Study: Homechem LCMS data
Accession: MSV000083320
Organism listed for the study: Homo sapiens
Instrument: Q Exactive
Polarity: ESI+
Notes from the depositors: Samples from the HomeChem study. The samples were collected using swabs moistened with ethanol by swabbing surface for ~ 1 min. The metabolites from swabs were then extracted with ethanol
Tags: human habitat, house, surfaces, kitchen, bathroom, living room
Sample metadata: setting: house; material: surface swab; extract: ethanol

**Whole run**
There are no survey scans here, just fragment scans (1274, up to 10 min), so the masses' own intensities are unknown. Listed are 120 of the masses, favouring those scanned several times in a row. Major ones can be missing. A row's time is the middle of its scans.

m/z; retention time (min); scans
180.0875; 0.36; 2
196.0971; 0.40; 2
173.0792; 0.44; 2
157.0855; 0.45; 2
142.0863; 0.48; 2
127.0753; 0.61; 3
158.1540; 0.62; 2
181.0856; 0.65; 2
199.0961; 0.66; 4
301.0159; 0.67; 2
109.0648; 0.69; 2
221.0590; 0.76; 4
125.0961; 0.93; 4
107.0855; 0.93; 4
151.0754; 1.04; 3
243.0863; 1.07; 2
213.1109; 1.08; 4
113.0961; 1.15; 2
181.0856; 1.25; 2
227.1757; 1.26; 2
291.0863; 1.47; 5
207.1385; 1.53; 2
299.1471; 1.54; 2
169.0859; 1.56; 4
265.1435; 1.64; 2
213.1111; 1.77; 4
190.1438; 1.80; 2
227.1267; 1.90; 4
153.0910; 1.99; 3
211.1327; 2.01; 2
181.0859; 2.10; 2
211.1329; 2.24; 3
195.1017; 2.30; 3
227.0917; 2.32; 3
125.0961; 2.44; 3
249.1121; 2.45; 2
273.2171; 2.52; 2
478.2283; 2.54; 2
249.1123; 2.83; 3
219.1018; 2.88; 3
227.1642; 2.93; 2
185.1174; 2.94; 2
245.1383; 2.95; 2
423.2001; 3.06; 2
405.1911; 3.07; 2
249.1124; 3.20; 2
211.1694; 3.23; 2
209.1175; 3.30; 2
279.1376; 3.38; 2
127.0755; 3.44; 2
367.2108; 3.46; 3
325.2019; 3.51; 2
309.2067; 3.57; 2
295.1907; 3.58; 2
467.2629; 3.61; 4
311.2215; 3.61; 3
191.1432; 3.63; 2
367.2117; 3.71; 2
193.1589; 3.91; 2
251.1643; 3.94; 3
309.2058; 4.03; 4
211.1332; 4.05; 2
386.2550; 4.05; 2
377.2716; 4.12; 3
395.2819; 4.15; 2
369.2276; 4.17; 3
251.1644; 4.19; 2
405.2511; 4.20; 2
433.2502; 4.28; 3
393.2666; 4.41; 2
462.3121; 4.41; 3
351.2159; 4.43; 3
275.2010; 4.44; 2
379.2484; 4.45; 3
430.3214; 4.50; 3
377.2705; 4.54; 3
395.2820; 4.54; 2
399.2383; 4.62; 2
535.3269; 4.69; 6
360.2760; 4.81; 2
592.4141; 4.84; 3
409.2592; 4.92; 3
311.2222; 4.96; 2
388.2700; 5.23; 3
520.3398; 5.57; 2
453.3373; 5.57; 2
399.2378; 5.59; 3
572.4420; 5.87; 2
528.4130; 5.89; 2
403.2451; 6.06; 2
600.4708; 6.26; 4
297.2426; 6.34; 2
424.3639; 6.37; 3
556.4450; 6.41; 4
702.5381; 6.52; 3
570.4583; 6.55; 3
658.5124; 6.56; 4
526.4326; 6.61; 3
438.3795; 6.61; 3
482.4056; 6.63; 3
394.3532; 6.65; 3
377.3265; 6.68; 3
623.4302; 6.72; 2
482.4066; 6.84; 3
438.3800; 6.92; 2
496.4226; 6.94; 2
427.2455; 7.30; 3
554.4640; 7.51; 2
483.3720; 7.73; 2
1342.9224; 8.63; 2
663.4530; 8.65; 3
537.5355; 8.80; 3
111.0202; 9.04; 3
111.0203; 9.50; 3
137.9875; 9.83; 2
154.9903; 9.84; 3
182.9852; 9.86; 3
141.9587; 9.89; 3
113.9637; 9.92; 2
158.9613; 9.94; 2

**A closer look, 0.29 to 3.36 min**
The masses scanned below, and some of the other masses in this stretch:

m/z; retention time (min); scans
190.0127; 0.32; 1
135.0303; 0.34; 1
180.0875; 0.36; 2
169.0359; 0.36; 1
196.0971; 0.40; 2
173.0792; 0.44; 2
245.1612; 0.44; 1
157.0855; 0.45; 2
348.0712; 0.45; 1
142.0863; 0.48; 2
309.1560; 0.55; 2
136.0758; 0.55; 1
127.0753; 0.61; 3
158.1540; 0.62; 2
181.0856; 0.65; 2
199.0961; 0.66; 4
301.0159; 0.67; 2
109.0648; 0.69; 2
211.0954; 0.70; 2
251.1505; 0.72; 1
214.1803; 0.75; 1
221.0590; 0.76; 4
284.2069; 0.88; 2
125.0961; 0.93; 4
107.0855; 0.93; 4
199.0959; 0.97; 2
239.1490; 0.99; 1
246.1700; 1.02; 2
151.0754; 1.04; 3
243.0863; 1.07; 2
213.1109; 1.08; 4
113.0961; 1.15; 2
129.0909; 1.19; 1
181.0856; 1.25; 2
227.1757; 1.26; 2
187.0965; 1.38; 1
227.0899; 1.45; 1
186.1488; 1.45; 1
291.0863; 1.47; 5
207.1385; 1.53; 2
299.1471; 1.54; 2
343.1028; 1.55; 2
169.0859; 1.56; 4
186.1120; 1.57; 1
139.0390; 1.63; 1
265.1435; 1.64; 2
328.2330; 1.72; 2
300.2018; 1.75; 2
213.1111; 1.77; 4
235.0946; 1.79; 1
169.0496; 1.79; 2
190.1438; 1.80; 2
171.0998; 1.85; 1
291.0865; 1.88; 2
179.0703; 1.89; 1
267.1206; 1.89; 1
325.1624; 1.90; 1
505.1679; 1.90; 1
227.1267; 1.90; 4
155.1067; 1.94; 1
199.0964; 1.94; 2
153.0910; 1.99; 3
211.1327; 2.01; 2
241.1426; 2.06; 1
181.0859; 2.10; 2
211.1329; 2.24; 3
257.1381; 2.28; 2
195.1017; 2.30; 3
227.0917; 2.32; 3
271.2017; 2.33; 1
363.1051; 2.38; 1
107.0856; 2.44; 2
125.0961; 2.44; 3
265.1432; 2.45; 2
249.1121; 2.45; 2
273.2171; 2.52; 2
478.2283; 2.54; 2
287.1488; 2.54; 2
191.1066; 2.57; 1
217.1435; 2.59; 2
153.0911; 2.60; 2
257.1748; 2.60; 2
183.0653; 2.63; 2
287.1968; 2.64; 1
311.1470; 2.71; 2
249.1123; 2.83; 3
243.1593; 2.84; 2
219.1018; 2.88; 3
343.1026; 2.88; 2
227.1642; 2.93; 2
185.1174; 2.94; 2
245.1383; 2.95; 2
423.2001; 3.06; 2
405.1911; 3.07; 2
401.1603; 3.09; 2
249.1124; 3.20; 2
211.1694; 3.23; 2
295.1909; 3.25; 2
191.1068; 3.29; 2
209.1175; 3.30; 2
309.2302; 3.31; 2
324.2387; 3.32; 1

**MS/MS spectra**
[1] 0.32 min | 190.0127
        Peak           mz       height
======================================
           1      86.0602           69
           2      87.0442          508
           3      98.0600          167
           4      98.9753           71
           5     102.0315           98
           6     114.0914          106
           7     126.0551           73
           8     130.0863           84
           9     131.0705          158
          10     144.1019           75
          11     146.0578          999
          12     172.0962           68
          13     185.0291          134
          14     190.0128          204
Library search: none. No confident formula.

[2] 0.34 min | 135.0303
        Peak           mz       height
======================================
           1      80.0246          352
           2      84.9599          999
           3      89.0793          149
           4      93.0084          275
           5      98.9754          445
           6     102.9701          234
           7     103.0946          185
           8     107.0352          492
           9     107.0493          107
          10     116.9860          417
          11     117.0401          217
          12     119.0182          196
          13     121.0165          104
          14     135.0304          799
Ion formula probably C5H3N4O+. This ion alone may not settle the call.

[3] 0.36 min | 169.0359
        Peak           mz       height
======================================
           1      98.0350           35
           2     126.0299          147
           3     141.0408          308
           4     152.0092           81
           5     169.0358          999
Putatively Uric acid (C5H4N4O3, [M+H]+): O=c1[nH]c(=O)c2[nH]c(=O)[nH]c2[nH]1. Belongs to Imidazopyrimidines.
Peak formulas, by exact mass:
  98.0350: C3H4N3O+ (loss of C2HNO2)
  126.0299: C4H4N3O2+ (loss of HNCO)
  141.0408: C4H5N4O2+ (loss of CO)
  169.0358: C5H5N4O3+ (precursor)

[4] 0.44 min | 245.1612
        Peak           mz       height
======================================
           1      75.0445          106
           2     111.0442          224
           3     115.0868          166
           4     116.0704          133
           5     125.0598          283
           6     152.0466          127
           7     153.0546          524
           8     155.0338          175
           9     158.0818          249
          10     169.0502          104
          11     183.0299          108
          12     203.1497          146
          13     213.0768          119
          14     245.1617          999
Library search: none. No confident formula. Neutral losses: C2H2O to 203.1497. Low-mass fragments fit 158.0818 C7H12NO3+, 116.0704 C5H10NO2+, 115.0868 C5H11N2O+.

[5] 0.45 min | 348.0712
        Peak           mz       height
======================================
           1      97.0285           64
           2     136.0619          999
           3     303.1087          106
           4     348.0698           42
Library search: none. Candidate ion formulas, none certain: C10H15N5O7P+ 0.16. Low-mass fragments fit 136.0619 C5H6N5+, 97.0285 C5H5O2+. Often a marker: 136.0619 (protonated adenine); isomers are possible.

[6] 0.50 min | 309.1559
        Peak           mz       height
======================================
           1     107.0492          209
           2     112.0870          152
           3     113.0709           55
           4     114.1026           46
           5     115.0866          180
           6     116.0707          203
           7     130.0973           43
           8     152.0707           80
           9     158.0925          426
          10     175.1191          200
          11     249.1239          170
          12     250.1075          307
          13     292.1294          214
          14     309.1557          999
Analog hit: a known compound | NC(=NCCCC(N)C(=O)O)NC(=O)Cc1ccccc1 | [M+H]+ | delta +15.9949 | +O. That gives C14H20N4O4 ([M+H]+). Most simply an extra oxygen (hydroxylated or oxidized form), position undetermined.
Peak formulas, by exact mass:
  107.0492: C7H7O+
  112.0870: C5H10N3+
  113.0709: C5H9N2O+
  114.1026: C5H12N3+
  115.0866: C5H11N2O+
  116.0707: C5H10NO2+
  130.0973: C5H12N3O+
  152.0707: C8H10NO2+
  158.0925: C6H12N3O2+
  175.1191: C6H15N4O2+
  249.1239: C13H17N2O3+ (loss of CH4N2O)
  250.1075: C13H16NO4+ (loss of CH5N3)
  292.1294: C14H18N3O4+ (loss of NH3)
  309.1557: C14H21N4O4+ (precursor)

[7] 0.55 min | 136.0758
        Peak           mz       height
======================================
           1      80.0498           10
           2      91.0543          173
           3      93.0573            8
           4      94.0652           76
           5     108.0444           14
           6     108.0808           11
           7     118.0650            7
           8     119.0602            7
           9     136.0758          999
Ion formula C8H10NO+; adduct and structure open. Class: Benzene and substituted derivatives.
Peak formulas, by exact mass:
  80.0498: C5H6N+ (loss of C3H4O)
  91.0543: C7H7+ (loss of CH3NO)
  94.0652: C6H8N+ (loss of C2H2O)
  108.0444: C6H6NO+ (loss of C2H4)
  108.0808: C7H10N+ (loss of CO)
  118.0650: C8H8N+ (loss of H2O)
  136.0758: C8H10NO+ (precursor)

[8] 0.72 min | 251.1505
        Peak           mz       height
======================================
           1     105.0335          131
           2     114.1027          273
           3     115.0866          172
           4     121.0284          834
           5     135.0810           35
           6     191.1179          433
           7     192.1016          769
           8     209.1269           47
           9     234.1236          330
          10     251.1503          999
Likely formula C12H18N4O2 ([M+H]+, ion C12H19N4O2+).
Peak formulas, by exact mass:
  105.0335: C7H5O+
  114.1027: C5H12N3+
  115.0866: C5H11N2O+
  121.0284: C7H5O2+
  135.0810: C9H11O+
  191.1179: C11H15N2O+ (loss of CH4N2O)
  192.1016: C11H14NO2+ (loss of CH5N3)
  234.1236: C12H16N3O2+ (loss of NH3)
  251.1503: C12H19N4O2+ (precursor)
Structure candidates for C12H18N4O2 [M+H]+, most likely first:
  21% N-[4-(diaminomethylideneamino)butyl]-4-hydroxybenzamide, NC(N)=NCCCCNC(=O)c1ccc(O)cc1
  79% something else

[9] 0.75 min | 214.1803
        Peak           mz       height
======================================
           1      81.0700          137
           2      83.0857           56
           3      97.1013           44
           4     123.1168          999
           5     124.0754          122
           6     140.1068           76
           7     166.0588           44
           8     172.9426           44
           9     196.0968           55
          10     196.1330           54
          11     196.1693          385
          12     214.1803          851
Likely formula C12H23NO2 ([M+H]+, ion C12H24NO2+).
Peak formulas, by exact mass:
  81.0700: C6H9+
  83.0857: C6H11+
  97.1013: C7H13+
  123.1168: C9H15+ (loss of C3H9NO2)
  140.1068: C8H14NO+ (loss of C4H10O)
  196.1693: C12H22NO+ (loss of H2O)
  214.1803: C12H24NO2+ (precursor)

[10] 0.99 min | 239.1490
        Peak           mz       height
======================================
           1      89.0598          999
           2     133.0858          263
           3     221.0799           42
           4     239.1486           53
C10H22O6, seen as [M+H]+; assigned to pentaethylene glycol, OCCOCCOCCOCCOCCO. Class: Organooxygen compounds.
Peak formulas, by exact mass:
  89.0598: C4H9O2+ (*CCOCCO)
  133.0858: C6H13O3+ (*CCOCCOCCO)
  239.1486: C10H23O6+ (precursor)
Structure candidates for C10H22O6 [M+H]+, most likely first:
  95% pentaethylene glycol, OCCOCCOCCOCCOCCO
  5% something else

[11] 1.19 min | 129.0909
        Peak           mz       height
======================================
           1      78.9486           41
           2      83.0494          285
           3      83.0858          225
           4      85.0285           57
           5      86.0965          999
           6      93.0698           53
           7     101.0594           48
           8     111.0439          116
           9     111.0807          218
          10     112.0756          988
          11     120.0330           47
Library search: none. No confident formula. Neutral losses: H2O to 111.0807, CH2O2 to 83.0858, C2H6O to 83.0494. Low-mass fragments fit 111.0807 C7H11O+, 85.0285 C4H5O2+, 83.0858 C6H11+, 83.0494 C5H7O+.

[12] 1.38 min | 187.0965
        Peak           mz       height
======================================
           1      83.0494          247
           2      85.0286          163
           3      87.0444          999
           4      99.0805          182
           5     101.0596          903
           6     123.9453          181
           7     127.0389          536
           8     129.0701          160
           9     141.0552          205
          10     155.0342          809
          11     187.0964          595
Likely formula C9H14O4 ([M+H]+, ion C9H15O4+).
Peak formulas, by exact mass:
  83.0494: C5H7O+
  85.0286: C4H5O2+
  87.0444: C4H7O2+
  99.0805: C6H11O+ (loss of C3H4O3)
  101.0596: C5H9O2+ (loss of C4H6O2)
  127.0389: C6H7O3+ (loss of C3H8O)
  141.0552: C7H9O3+ (loss of C2H6O)
  187.0964: C9H15O4+ (precursor)
Structure candidates for C9H14O4 [M+H]+, most likely first:
  13% (5-methyl-1,4-dioxan-2-yl) 2-methylprop-2-enoate, C=C(C)C(=O)OC1COC(C)CO1
  4% 2-(2-methyl-1,3-dioxolan-2-yl)pent-4-enoic acid, C=CCC(C(=O)O)C1(C)OCCO1
  83% something else

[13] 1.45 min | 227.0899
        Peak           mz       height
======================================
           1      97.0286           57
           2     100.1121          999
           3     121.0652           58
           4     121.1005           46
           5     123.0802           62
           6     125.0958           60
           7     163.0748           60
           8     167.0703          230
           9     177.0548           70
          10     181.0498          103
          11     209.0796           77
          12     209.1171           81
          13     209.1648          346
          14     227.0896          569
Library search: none. No confident formula. Low-mass fragments fit 125.0958 C8H13O+, 123.0802 C8H11O+, 121.0652 C8H9O+, 97.0286 C5H5O2+.

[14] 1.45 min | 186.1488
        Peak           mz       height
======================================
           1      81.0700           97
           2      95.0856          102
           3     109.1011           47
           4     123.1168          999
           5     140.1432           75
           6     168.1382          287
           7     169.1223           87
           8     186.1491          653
Ion formula C10H20NO2+; adduct and structure open.
Peak formulas, by exact mass:
  81.0700: C6H9+
  95.0856: C7H11+ (loss of C3H9NO2)
  109.1011: C8H13+ (loss of C2H7NO2)
  123.1168: C9H15+ (loss of CH5NO2)
  140.1432: C9H18N+ (loss of CH2O2)
  168.1382: C10H18NO+ (loss of H2O)
  169.1223: C10H17O2+ (loss of NH3)
  186.1491: C10H20NO2+ (precursor)

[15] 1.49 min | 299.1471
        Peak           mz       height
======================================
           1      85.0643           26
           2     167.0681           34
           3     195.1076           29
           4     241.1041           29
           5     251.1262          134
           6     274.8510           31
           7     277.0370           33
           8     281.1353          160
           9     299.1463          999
Ion formula probably C13H24NaO6+.
Peak formulas, by exact mass:
  85.0643: C5H9O+
  167.0681: C7H12NaO3+
  241.1041: C10H18NaO5+ (loss of C3H6O)
  251.1262: C12H20NaO4+ (loss of CH4O2)
  281.1353: C13H22NaO5+ (loss of H2O)
  299.1463: C13H24NaO6+ (precursor)

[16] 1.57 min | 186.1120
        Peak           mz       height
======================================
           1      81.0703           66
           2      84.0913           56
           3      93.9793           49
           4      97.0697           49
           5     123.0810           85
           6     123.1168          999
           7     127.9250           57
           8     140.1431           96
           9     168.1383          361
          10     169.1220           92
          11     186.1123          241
Ion formula probably C9H16NO3+. This scan alone may not settle the call.

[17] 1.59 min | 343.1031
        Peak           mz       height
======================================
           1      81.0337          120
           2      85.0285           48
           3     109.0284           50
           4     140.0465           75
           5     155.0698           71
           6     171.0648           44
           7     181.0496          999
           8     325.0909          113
Tentatively COc1cc(C(=O)OCC2OC(O)C(O)C(O)C2O)cc(OC)c1O or a related isomer (C15H20O10, [M+H-H2O]+). Class: Tannins.
Peak formulas, by exact mass:
  81.0337: C5H5O+
  85.0285: C4H5O2+
  109.0284: C6H5O2+
  155.0698: C8H11O3+
  171.0648: C8H11O4+
  181.0496: C9H9O4+
  325.0909: C15H17O8+ (loss of H2O)

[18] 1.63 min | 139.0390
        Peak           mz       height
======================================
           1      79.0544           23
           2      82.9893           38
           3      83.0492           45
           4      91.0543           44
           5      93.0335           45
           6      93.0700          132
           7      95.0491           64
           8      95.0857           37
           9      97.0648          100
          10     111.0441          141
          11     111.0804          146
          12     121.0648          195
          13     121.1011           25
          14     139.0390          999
Ion formula C7H7O3+; adduct and structure open.

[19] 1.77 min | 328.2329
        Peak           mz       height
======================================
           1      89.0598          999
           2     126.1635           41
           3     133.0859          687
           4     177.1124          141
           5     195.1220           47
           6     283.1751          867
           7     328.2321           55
Tentatively CCOCCOCCOCCOCCOCCOCCO (C14H30O7, [M+NH4]+). Class: Organooxygen compounds.
Peak formulas, by exact mass:
  89.0598: C4H9O2+
  133.0859: C6H13O3+
  177.1124: C8H17O4+
  195.1220: C8H19O5+
  283.1751: C12H27O7+ (loss of C2H7N)
  328.2321: C14H34NO7+ (precursor)
Structure candidates for C14H30O7 [M+NH4]+, most likely first:
  63% CCOCCOCCOCCOCCOCCOCCO
  37% something else

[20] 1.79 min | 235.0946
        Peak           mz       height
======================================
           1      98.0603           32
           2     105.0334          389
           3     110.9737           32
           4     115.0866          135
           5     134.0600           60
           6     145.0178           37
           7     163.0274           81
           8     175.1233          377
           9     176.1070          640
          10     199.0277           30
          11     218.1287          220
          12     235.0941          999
Ion formula probably C11H16NaO4+. This ion alone may not settle the call.

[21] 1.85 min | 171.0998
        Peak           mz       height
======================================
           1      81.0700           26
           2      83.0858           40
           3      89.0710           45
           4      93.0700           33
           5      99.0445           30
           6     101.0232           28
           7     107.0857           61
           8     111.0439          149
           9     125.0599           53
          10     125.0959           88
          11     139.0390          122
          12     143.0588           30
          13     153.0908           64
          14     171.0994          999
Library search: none. No confident formula. Low-mass fragments fit 125.0959 C8H13O+, 125.0599 C7H9O2+, 111.0439 C6H7O2+, 107.0857 C8H11+, 101.0232 C4H5O3+, 99.0445 C5H7O2+, 93.0700 C7H9+, 81.0700 C6H9+.

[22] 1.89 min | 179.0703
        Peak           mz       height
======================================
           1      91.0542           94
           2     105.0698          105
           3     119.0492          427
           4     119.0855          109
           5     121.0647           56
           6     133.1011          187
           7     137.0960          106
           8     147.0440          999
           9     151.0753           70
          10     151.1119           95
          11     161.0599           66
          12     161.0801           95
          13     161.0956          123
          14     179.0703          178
Tentatively Methyl 4-hydroxycinnamate, COC(=O)C=Cc1ccc(O)cc1 or a related isomer (C10H10O3, [M+H]+).
Peak formulas, by exact mass:
  91.0542: C7H7+ (loss of C3H4O3)
  105.0698: C8H9+ (loss of C2H2O3)
  119.0492: C8H7O+ (loss of C2H4O2)
  121.0647: C8H9O+ (loss of C2H2O2)
  147.0440: C9H7O2+ (loss of CH4O)
  151.0753: C9H11O2+ (loss of CO)
  161.0599: C10H9O2+ (loss of H2O)
  179.0703: C10H11O3+ (precursor)
Structure candidates for C10H10O3 [M+H]+, most likely first:
  34% Methyl 4-hydroxycinnamate, COC(=O)C=Cc1ccc(O)cc1
  7% Coniferyl aldehyde, COc1cc(C=CC=O)ccc1O
  59% something else

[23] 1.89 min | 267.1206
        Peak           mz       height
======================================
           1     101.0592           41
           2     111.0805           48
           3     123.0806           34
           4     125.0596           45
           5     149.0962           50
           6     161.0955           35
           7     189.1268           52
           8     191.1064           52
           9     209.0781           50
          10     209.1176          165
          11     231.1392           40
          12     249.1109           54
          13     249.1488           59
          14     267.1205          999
Likely formula C12H20O5 ([M+Na]+, ion C12H20NaO5+).
Peak formulas, by exact mass:
  101.0592: C5H9O2+
  111.0805: C7H11O+
  123.0806: C8H11O+
  125.0596: C7H9O2+
  149.0962: C10H13O+
  161.0955: C11H13O+
  191.1064: C12H15O2+
  209.0781: C9H14NaO4+ (loss of C3H6O)
  209.1176: C12H17O3+
  267.1205: C12H20NaO5+ (precursor)

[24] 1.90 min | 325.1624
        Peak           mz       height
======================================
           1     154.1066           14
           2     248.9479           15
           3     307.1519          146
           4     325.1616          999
Ion formula probably C15H26NaO6+.
Peak formulas, by exact mass:
  307.1519: C15H24NaO5+ (loss of H2O)
  325.1616: C15H26NaO6+ (precursor)

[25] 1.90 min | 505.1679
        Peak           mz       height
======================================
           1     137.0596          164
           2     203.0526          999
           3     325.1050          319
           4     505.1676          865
Tentatively Hovetrichoside A, COc1cc(C(CO)C(OC2OC(CO)C(O)C(O)C2O)c2ccc(O)c(OC)c2)ccc1O or a related isomer (C23H30O11, [M+Na]+).
Peak formulas, by exact mass:
  137.0596: C8H9O2+
  203.0526: C6H12NaO6+
  325.1050: C17H18NaO5+
  505.1676: C23H30NaO11+ (precursor)

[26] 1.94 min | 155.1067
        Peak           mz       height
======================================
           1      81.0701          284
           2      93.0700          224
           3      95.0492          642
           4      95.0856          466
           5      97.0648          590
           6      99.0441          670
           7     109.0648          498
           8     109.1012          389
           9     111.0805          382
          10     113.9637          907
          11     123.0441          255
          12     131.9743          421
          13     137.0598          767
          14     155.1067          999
Likely formula C9H14O2 ([M+H]+, ion C9H15O2+).
Peak formulas, by exact mass:
  81.0701: C6H9+ (loss of C3H6O2)
  93.0700: C7H9+ (loss of C2H6O2)
  95.0492: C6H7O+ (loss of C3H8O)
  95.0856: C7H11+ (loss of C2H4O2)
  97.0648: C6H9O+ (loss of C3H6O)
  99.0441: C5H7O2+ (loss of C4H8)
  109.0648: C7H9O+ (loss of C2H6O)
  109.1012: C8H13+ (loss of CH2O2)
  111.0805: C7H11O+ (loss of C2H4O)
  155.1067: C9H15O2+ (precursor)

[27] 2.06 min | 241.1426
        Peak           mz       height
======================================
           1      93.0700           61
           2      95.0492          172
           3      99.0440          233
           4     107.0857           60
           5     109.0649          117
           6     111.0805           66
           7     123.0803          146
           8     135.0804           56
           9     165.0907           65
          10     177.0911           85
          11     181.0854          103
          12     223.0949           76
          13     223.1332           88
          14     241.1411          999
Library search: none. Candidate ion formulas, none certain: C13H21O4+ 0.86. Assuming C13H21O4+: peaks explained: 223.1332 C13H19O3+, 181.0854 C10H13O3+, 177.0911 C11H13O2+, 165.0907 C10H13O2+, 135.0804 C9H11O+, 123.0803 C8H11O+, 111.0805 C7H11O+, 109.0649 C7H9O+, 107.0857 C8H11+, 99.0440 C5H7O2+, 95.0492 C6H7O+, 93.0700 C7H9+. Neutral losses: H2O to 223.1332.

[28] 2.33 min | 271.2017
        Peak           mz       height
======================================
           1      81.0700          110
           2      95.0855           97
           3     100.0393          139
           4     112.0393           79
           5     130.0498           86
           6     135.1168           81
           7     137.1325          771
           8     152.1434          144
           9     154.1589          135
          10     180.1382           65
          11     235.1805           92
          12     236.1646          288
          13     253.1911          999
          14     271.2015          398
Likely formula C14H26N2O3 ([M+H]+, ion C14H27N2O3+).
Peak formulas, by exact mass:
  81.0700: C6H9+
  95.0855: C7H11+
  100.0393: C4H6NO2+
  112.0393: C5H6NO2+
  130.0498: C5H8NO3+
  135.1168: C10H15+
  137.1325: C10H17+
  152.1434: C10H18N+
  154.1589: C10H20N+
  180.1382: C11H18NO+ (loss of C3H9NO2)
  235.1805: C14H23N2O+ (loss of 2 H2O)
  236.1646: C14H22NO2+ (loss of H2O + NH3)
  253.1911: C14H25N2O2+ (loss of H2O)
  271.2015: C14H27N2O3+ (precursor)

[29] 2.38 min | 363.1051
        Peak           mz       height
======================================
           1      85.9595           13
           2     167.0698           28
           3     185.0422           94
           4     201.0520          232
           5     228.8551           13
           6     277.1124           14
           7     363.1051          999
Ion formula C16H20NaO8+; adduct and structure open.
Peak formulas, by exact mass:
  167.0698: C9H11O3+
  185.0422: C6H10NaO5+
  201.0520: C10H10NaO3+
  363.1051: C16H20NaO8+ (precursor)
Structure candidates for C16H20O8 [M+Na]+, most likely first:
  5% Cc1ccc(C=CC(=O)OC2OC(CO)C(O)C(O)C2O)cc1O
  5% COc1ccc(C=CC(=O)OC2OC(CO)C(O)C(O)C2O)cc1 (in silico)
  90% something else

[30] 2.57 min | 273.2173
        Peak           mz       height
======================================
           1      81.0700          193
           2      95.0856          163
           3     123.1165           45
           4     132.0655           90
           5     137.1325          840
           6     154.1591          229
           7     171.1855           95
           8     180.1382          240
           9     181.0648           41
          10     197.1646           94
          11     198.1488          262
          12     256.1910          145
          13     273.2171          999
Likely formula C14H28N2O3 ([M+H]+, ion C14H29N2O3+).
Peak formulas, by exact mass:
  81.0700: C6H9+
  95.0856: C7H11+
  123.1165: C9H15+
  132.0655: C5H10NO3+
  137.1325: C10H17+
  154.1591: C10H20N+
  171.1855: C10H23N2+
  180.1382: C11H18NO+
  197.1646: C11H21N2O+ (loss of C3H8O2)
  198.1488: C11H20NO2+ (loss of C3H9NO)
  256.1910: C14H26NO3+ (loss of NH3)
  273.2171: C14H29N2O3+ (precursor)

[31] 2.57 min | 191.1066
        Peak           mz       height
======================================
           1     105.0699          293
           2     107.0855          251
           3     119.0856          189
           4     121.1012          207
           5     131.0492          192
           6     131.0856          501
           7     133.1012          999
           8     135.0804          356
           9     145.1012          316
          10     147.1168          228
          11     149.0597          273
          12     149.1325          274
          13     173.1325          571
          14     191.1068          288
Likely formula C12H14O2 ([M+H]+, ion C12H15O2+).
Peak formulas, by exact mass:
  105.0699: C8H9+ (loss of C4H6O2)
  107.0855: C8H11+ (loss of C4H4O2)
  119.0856: C9H11+ (loss of C3H4O2)
  121.1012: C9H13+ (loss of C3H2O2)
  131.0492: C9H7O+ (loss of C3H8O)
  131.0856: C10H11+ (loss of C2H4O2)
  133.1012: C10H13+ (loss of C2H2O2)
  135.0804: C9H11O+ (loss of C3H4O)
  145.1012: C11H13+ (loss of CH2O2)
  147.1168: C11H15+ (loss of CO2)
  149.0597: C9H9O2+ (loss of C3H6)
  191.1068: C12H15O2+ (precursor)
Structure candidates for C12H14O2 [M+H]+, most likely first:
  20% Ligustilide, CCCC=C1OC(=O)C2=C1CCC=C2
  80% something else

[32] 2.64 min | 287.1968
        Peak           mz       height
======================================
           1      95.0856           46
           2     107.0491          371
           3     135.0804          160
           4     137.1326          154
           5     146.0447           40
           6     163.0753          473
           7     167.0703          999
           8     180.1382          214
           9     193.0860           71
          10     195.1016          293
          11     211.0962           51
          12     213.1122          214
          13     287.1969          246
Ion formula probably C14H27N2O4+. This scan alone may not settle the call.

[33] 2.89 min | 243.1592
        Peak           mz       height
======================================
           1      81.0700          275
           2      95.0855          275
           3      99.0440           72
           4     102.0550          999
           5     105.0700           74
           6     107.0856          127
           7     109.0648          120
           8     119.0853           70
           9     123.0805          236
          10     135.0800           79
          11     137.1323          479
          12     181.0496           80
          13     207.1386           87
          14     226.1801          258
Likely formula C13H22O4 ([M+H]+, ion C13H23O4+).
Peak formulas, by exact mass:
  81.0700: C6H9+
  95.0855: C7H11+
  99.0440: C5H7O2+
  105.0700: C8H9+
  107.0856: C8H11+
  109.0648: C7H9O+
  119.0853: C9H11+
  123.0805: C8H11O+
  137.1323: C10H17+
  207.1386: C13H19O2+ (loss of 2 H2O)

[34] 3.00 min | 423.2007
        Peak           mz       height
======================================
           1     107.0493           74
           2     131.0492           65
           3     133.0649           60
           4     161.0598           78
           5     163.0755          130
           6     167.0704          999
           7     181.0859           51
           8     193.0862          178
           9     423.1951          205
Tentatively 5,5'-Dimethoxysecoisolariciresinol, COc1cc(CC(CO)C(CO)Cc2cc(OC)c(O)c(OC)c2)cc(OC)c1O (C22H30O8, [M+H]+). Class: Dibenzylbutane lignans.
Peak formulas, by exact mass:
  107.0493: C7H7O+
  131.0492: C9H7O+
  133.0649: C9H9O+
  161.0598: C10H9O2+
  163.0755: C10H11O2+
  167.0704: C9H11O3+
  181.0859: C10H13O3+
  193.0862: C11H13O3+
Structure candidates for C22H30O8 [M+H]+, most likely first:
  56% 5,5'-Dimethoxysecoisolariciresinol, COc1cc(CC(CO)C(CO)Cc2cc(OC)c(O)c(OC)c2)cc(OC)c1O
  4% COc1cc(CC(O)C(O)CC(O)CCc2cc(OC)c(O)c(OC)c2)ccc1O
  40% something else

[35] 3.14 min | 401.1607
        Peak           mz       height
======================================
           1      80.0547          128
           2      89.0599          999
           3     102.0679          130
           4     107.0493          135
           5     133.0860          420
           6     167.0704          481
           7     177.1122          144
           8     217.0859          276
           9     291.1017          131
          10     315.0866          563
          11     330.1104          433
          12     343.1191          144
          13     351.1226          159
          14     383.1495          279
Likely calcium adduct ion: CaC16H29N2O7+.

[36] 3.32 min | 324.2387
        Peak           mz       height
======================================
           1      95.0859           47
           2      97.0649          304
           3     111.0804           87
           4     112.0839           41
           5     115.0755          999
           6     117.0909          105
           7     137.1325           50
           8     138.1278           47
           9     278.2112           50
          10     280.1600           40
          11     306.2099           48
Likely formula C15H30O6 ([M+NH4]+, ion C15H34NO6+).
Peak formulas, by exact mass:
  95.0859: C7H11+
  97.0649: C6H9O+
  111.0804: C7H11O+
  115.0755: C6H11O2+
  117.0909: C6H13O2+
  137.1325: C10H17+

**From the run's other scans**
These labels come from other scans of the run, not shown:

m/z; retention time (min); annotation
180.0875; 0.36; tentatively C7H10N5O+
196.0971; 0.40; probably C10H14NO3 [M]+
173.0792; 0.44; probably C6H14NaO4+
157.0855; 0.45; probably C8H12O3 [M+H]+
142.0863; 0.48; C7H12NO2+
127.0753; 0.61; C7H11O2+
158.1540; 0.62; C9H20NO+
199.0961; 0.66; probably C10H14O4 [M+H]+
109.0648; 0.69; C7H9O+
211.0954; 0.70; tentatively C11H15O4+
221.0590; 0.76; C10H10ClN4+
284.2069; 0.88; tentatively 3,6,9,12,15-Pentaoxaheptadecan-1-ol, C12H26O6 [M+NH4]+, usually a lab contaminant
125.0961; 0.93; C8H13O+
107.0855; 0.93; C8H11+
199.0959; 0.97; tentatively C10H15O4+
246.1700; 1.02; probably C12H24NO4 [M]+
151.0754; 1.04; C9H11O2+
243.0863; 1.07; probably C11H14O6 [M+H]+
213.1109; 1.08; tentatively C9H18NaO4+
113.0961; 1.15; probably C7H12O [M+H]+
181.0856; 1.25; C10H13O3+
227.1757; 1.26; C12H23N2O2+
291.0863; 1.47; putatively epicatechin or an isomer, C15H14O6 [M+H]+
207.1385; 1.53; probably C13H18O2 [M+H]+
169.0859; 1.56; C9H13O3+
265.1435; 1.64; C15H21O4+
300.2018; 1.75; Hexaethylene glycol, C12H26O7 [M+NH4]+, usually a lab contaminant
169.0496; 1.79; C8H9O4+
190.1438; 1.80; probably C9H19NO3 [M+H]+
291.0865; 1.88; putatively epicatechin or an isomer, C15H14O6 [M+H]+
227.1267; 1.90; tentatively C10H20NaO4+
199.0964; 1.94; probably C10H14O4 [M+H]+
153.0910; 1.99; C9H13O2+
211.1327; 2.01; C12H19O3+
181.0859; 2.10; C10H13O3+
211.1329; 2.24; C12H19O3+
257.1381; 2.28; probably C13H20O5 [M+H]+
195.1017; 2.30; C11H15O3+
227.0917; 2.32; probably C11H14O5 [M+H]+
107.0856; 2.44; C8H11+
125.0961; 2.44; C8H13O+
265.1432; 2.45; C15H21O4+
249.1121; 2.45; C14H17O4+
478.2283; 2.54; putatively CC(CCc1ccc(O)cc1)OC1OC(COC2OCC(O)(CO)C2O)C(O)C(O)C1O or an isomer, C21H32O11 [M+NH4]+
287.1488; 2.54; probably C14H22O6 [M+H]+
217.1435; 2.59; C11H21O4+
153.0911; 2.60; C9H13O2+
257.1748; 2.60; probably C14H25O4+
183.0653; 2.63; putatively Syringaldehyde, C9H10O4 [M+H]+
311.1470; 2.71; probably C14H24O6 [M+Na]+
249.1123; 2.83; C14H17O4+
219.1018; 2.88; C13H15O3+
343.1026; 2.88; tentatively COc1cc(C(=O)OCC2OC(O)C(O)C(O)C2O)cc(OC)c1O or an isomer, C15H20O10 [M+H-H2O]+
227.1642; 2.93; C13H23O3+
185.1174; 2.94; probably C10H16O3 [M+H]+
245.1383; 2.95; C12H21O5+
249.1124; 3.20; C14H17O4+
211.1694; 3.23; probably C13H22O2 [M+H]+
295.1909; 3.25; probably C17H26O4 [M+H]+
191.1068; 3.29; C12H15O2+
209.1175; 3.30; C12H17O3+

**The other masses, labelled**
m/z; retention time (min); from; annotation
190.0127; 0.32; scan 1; unassigned
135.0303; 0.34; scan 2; tentatively C5H3N4O+
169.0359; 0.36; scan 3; putatively Uric acid, C5H4N4O3 [M+H]+
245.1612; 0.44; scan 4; unassigned
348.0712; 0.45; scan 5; unassigned
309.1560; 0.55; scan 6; probably C14H20N4O4 [M+H]+
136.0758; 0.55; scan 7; C8H10NO+
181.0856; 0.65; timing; probably [M+H-H2O]+ of the molecule that gives 199.0961 (C10H14O4)
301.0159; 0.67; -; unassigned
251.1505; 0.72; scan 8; probably C12H18N4O2 [M+H]+
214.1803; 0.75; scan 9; probably C12H23NO2 [M+H]+
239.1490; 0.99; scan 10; pentaethylene glycol, C10H22O6 [M+H]+, usually a lab contaminant
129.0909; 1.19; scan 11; unassigned
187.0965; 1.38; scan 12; probably C9H14O4 [M+H]+
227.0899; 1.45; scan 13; unassigned
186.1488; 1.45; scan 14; C10H20NO2+
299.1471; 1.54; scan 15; tentatively C13H24NaO6+
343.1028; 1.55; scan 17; tentatively COc1cc(C(=O)OCC2OC(O)C(O)C(O)C2O)cc(OC)c1O or an isomer, C15H20O10 [M+H-H2O]+
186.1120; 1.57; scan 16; tentatively C9H16NO3+
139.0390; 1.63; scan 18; probably C7H7O3+
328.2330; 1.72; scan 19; tentatively CCOCCOCCOCCOCCOCCOCCO, C14H30O7 [M+NH4]+, usually a lab contaminant
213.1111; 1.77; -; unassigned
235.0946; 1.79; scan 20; tentatively C11H16NaO4+
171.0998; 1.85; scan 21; unassigned
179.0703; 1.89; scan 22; tentatively Methyl 4-hydroxycinnamate or an isomer, C10H10O3 [M+H]+
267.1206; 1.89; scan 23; probably C12H20O5 [M+Na]+
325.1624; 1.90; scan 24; tentatively C15H26NaO6+
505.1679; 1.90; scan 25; tentatively Hovetrichoside A or an isomer, C23H30O11 [M+Na]+
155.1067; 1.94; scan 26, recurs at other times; probably C9H14O2 [M+H]+ (perhaps background, or a peak's tail)
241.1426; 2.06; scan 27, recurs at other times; unassigned (perhaps background, or a peak's tail)
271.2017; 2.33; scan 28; probably C14H26N2O3 [M+H]+
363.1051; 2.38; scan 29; C16H20NaO8+
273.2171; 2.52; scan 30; probably C14H28N2O3 [M+H]+
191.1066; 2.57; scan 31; probably C12H14O2 [M+H]+
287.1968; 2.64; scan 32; tentatively C14H27N2O4+
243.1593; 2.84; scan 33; probably C13H22O4 [M+H]+
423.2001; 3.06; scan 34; tentatively 5,5'-Dimethoxysecoisolariciresinol, C22H30O8 [M+H]+
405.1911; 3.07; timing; probably [M+H-H2O]+ of the molecule that gives 423.2001 (tentatively 5,5'-Dimethoxysecoisolariciresinol)
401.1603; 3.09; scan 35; probably a calcium adduct ion
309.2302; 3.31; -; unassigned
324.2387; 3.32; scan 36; probably C15H30O6 [M+NH4]+

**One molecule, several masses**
- At 0.66 min, 2 masses probably come from one molecule, C10H14O4: 199.0961 [M+H]+ and 181.0856 [M+H-H2O]+.
- At 3.06 min, 2 masses probably come from one molecule, tentatively 5,5'-Dimethoxysecoisolariciresinol (C22H30O8): 423.2001 [M+H]+ and 405.1911 [M+H-H2O]+.